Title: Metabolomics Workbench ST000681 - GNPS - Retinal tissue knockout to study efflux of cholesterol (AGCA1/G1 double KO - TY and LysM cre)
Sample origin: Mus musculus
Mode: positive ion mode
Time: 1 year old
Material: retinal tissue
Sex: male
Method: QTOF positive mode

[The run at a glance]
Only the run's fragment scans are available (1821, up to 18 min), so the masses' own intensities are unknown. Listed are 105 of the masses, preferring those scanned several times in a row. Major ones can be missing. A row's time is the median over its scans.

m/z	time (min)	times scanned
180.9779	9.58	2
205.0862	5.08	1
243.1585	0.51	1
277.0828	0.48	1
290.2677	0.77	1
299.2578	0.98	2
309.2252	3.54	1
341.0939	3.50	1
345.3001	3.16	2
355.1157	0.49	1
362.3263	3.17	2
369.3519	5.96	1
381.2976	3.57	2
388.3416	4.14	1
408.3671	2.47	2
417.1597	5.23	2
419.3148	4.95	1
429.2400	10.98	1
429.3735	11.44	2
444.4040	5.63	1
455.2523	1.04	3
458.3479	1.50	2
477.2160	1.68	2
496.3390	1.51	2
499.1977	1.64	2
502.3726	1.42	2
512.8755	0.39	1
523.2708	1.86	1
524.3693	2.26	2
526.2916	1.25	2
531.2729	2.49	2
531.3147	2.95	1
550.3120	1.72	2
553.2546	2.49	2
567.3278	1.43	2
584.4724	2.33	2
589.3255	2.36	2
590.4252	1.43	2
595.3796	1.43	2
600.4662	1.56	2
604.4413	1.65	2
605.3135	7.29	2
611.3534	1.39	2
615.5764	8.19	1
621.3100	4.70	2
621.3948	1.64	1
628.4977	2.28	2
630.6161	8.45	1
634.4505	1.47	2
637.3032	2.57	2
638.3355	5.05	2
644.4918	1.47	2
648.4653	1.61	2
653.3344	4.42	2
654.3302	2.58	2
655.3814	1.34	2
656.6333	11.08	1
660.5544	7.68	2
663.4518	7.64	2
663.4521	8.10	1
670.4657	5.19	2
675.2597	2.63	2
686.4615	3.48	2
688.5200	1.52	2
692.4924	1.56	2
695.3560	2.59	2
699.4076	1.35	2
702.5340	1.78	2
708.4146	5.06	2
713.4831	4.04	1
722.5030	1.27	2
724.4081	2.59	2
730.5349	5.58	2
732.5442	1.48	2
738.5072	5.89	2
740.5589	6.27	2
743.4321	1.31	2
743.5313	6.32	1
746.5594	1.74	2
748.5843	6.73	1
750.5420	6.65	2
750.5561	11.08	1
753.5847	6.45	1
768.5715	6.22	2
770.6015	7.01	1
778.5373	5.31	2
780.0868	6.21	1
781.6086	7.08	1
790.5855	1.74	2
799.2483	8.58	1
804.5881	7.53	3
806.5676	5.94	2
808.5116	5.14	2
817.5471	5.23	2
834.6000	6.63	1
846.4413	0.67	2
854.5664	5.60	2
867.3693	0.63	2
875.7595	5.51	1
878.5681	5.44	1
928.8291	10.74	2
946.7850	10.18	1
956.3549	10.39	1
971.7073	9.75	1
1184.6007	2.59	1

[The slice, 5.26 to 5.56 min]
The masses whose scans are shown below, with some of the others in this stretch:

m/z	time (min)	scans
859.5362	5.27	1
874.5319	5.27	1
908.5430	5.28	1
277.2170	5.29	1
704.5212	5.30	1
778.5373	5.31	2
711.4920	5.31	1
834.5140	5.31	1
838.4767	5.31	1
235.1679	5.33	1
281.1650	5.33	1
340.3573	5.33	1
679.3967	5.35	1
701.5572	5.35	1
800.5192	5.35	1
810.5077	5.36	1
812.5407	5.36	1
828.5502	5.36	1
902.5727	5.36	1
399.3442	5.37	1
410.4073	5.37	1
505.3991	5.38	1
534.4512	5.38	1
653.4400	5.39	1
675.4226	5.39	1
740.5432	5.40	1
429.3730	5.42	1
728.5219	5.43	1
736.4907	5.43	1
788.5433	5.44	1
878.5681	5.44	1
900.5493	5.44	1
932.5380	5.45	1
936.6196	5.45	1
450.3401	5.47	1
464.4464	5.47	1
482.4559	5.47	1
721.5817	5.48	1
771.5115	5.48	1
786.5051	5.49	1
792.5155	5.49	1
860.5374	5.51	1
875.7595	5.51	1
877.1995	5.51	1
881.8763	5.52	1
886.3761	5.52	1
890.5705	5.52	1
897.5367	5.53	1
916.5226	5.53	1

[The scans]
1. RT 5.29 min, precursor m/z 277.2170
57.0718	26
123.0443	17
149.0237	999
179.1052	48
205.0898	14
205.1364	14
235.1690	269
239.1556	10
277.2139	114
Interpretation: The ion is C18H29O2+. This scan alone may not settle the call. Some main peaks are unassigned, so the spectrum may be mixed.

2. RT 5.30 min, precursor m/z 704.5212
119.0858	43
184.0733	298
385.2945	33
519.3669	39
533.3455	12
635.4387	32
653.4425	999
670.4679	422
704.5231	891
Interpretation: The ion is C38H75NO8P+. This scan alone may not settle the call. Some main peaks are unassigned, so the spectrum may be mixed.

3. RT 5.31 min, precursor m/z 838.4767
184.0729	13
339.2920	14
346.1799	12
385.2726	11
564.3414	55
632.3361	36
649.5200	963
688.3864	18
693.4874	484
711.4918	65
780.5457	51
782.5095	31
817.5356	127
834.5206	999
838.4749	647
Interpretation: Best ion formula, uncertain: C48H69KN3O7+. Another ion of the same compound would help confirm this.

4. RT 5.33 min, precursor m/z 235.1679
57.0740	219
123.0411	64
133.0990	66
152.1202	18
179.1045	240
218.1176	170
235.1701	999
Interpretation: Best ion formula, uncertain: C15H23O2+. The call may need more than this one scan.

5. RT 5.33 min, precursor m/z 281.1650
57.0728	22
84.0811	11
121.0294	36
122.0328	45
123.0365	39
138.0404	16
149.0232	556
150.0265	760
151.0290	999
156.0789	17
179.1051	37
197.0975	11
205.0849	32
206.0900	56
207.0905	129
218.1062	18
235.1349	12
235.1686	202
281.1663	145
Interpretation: The ion is C16H23O4+. What was isolated is the M+2 isotope of that ion.

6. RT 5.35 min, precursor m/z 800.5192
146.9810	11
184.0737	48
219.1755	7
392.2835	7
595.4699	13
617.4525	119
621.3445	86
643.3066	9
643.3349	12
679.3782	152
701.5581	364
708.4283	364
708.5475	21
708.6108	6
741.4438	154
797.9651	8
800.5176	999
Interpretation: Best ion formula, uncertain: C48H70N3O7+. Another ion of the same compound would help confirm this.

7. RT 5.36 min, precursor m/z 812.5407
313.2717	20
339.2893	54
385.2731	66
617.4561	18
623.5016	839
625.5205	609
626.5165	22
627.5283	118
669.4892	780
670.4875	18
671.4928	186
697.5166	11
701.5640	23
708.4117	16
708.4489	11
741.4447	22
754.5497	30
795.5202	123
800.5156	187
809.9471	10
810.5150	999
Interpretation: [M+NH4]+ of PG 38:6, C44H75O10P (rule-based lipid annotation).
Annotated peaks:
m/z 339.2893 C21H39O3+
m/z 669.4892 C38H70O7P+ loss of C6H9NO3
m/z 795.5202 C44H76O10P+ loss of NH3

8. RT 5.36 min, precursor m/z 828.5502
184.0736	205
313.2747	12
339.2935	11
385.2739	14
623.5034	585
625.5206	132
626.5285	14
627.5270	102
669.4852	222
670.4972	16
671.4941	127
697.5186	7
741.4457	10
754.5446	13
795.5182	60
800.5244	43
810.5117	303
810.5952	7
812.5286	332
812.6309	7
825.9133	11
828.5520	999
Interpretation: Best ion formula, uncertain: C48H79NO8P+.
Annotated peaks:
m/z 184.0736 C5H15NO4P+
m/z 795.5182 C47H74NO7P+•
m/z 800.5244 C46H75NO8P+ loss of C2H4
m/z 812.5286 C47H75NO8P+ loss of CH4
m/z 828.5520 C48H79NO8P+ precursor

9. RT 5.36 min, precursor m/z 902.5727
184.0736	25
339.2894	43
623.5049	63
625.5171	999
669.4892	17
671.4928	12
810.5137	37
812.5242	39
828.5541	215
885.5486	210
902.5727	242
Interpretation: Fragments are those of a phosphatidylinositol. Mass fits PI 38:5, C47H81O13P, as [M+NH4]+.
Annotated peaks:
m/z 339.2894 C21H39O3+
m/z 885.5486 C47H82O13P+ loss of NH3
m/z 902.5727 C47H85NO13P+ precursor

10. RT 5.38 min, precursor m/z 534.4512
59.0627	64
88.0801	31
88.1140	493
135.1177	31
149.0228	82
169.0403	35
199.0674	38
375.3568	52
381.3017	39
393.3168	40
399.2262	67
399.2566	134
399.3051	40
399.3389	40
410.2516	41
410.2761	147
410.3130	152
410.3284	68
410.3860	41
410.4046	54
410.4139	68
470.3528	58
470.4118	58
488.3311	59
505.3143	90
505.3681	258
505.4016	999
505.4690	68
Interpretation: Best ion formula, uncertain: C33H60NO4+. This scan alone may not settle the call. Some main peaks are unassigned, so the spectrum may be mixed.

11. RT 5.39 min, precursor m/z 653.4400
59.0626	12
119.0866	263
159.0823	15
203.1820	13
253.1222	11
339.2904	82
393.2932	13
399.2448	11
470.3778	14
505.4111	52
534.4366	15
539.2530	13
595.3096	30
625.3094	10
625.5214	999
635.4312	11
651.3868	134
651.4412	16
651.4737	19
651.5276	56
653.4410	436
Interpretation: Best ion formula, uncertain: C40H61O7+. Another ion of the same compound would help confirm this. Some main peaks are unassigned, so the spectrum may be mixed.

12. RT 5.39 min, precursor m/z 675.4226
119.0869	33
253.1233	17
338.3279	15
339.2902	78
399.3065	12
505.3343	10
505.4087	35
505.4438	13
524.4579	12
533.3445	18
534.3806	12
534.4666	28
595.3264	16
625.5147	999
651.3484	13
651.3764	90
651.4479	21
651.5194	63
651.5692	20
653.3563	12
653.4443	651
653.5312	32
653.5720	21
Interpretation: Best ion formula, uncertain: C40H60NaO7+. Another ion of the same compound would help confirm this. Some main peaks are unassigned, so the spectrum may be mixed.

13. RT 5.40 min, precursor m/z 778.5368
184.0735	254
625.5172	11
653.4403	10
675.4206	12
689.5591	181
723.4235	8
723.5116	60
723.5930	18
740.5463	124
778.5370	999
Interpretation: phosphatidylcholine; PC 36:6; C44H76NO8P; [M+H]+.
Annotated peaks:
m/z 184.0735 C5H15NO4P+
m/z 778.5370 C44H77NO8P+ precursor

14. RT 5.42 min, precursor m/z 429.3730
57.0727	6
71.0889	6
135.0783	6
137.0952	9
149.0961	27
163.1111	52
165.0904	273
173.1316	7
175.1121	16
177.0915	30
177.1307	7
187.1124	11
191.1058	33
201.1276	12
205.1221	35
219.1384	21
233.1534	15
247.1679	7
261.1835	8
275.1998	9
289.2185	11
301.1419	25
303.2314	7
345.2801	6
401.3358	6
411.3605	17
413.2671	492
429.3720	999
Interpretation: The ion is C29H49O2+. This scan alone may not settle the call.

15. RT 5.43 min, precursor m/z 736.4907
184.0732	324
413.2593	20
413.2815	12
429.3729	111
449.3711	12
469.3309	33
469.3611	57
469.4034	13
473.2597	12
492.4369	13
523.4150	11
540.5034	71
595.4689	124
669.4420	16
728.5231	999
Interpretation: Best ion formula, uncertain: C41H71NO8P+. This scan alone may not settle the call. Some main peaks are unassigned, so the spectrum may be mixed.

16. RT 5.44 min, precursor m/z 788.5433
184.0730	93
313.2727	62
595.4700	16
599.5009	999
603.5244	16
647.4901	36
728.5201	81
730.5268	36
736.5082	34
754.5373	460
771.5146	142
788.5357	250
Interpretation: The ion is C42H79NO10P+.

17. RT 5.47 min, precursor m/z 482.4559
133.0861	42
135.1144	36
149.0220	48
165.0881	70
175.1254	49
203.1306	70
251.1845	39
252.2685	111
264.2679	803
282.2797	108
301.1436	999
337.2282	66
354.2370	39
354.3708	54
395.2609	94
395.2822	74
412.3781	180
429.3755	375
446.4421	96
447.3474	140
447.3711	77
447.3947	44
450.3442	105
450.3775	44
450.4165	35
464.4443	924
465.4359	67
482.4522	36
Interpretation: The fragments point to ceramide: Cer 18:1;O2/12:0, C30H59NO3, [M+H]+. Double-bond positions are not determined.
Annotated peaks:
m/z 252.2685 C17H34N+
m/z 264.2679 C18H34N+
m/z 282.2797 C18H36NO+
m/z 412.3781 C25H50NO3+ loss of C5H10

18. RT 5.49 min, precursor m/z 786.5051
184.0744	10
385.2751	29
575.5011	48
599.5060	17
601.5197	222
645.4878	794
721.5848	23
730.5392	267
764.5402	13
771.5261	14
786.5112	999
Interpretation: Lipid: PE 40:9 (C45H72NO8P, [M+H]+).
Annotated peaks:
m/z 601.5197 C39H69O4+ loss of C6H4NO4P
m/z 786.5112 C45H73NO8P+ precursor

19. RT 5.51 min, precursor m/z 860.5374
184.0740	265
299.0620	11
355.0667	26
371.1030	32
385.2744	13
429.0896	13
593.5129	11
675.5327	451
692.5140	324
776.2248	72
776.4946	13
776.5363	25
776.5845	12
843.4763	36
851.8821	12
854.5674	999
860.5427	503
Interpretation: Level 3: PS 42:8 | C48H78NO10P | [M+H]+.

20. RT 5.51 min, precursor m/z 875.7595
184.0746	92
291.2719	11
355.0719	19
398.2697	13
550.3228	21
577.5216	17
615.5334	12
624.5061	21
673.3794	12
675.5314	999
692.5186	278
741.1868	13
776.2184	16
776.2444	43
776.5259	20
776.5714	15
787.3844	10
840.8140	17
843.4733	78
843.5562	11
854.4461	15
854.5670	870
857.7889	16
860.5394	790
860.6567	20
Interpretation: Tentatively the lipid PC O-42:1 (C50H100NO7P, [M+NH4]+). Some main peaks are unassigned, so the spectrum may be mixed.

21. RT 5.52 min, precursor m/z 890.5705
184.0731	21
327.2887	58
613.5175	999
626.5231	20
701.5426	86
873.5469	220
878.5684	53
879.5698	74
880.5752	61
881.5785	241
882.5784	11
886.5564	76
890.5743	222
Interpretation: Fragments are those of a phosphatidylinositol. Mass fits PI 37:4, C46H81O13P, as [M+NH4]+. Only the total of carbons and double bonds is known.
Annotated peaks:
m/z 327.2887 C20H39O3+
m/z 613.5175 C40H69O4+
m/z 873.5469 C46H82O13P+ loss of NH3
m/z 890.5743 C46H85NO13P+ precursor

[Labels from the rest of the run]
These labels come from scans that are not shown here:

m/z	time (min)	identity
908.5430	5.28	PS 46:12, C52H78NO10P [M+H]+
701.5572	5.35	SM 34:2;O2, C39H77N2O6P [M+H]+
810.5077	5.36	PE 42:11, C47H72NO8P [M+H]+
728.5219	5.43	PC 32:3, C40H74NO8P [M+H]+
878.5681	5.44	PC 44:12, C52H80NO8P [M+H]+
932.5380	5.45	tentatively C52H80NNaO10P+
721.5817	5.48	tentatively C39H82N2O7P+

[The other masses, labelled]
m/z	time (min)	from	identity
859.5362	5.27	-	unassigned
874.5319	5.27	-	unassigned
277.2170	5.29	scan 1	probably C18H29O2+ (the spectrum may be mixed)
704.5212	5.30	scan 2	probably C38H75NO8P+ (the spectrum may be mixed)
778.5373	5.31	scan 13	PC 36:6, C44H76NO8P [M+H]+
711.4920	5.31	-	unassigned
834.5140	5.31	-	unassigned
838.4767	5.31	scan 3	tentatively C48H69KN3O7+
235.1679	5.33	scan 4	tentatively C15H23O2+
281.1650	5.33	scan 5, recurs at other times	perhaps an isotope peak of C16H23O4+ (perhaps background, or a peak's tail)
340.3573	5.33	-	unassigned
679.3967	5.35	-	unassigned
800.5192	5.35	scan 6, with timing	tentatively C48H70N3O7+, though it may just be [M+Na]+ of the molecule that gives 778.5373 (PC 36:6)
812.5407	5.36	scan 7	PG 38:6 or its isomer BMP, C44H75O10P [M+NH4]+
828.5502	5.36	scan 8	tentatively C48H79NO8P+
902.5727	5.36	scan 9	PI 38:5, C47H81O13P [M+NH4]+
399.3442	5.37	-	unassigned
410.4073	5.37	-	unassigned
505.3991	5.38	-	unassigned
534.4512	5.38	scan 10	tentatively C33H60NO4+ (the spectrum may be mixed)
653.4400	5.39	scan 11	tentatively C40H61O7+ (the spectrum may be mixed)
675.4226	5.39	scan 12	tentatively C40H60NaO7+ (the spectrum may be mixed)
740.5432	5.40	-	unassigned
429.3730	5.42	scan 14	probably C29H49O2+
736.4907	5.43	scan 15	tentatively C41H71NO8P+ (the spectrum may be mixed)
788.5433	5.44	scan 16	probably C42H79NO10P+
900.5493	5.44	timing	probably [M+Na]+ of the molecule that gives 878.5681 (PC 44:12)
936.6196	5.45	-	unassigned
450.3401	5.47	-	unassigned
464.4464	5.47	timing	probably [M+H-H2O]+ of the molecule that gives 482.4559 (Cer 18:1;O2/12:0)
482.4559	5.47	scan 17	Cer 18:1;O2/12:0, C30H59NO3 [M+H]+
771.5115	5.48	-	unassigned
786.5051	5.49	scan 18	PE 40:9, C45H72NO8P [M+H]+
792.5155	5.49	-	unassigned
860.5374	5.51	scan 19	PS 42:8, C48H78NO10P [M+H]+
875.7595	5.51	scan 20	tentatively PC O-42:1, C50H100NO7P [M+NH4]+ (the spectrum may be mixed)
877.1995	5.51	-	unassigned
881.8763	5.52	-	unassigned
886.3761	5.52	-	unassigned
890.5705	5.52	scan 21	PI 37:4, C46H81O13P [M+NH4]+
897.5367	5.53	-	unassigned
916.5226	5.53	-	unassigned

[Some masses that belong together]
- At 5.44 min, 2 masses probably come from one molecule, PC 44:12 (C52H80NO8P): 878.5681 [M+H]+ and 900.5493 [M+Na]+.
- At 5.47 min, 2 masses probably come from one molecule, Cer 18:1;O2/12:0 (C30H59NO3): 482.4559 [M+H]+ and 464.4464 [M+H-H2O]+.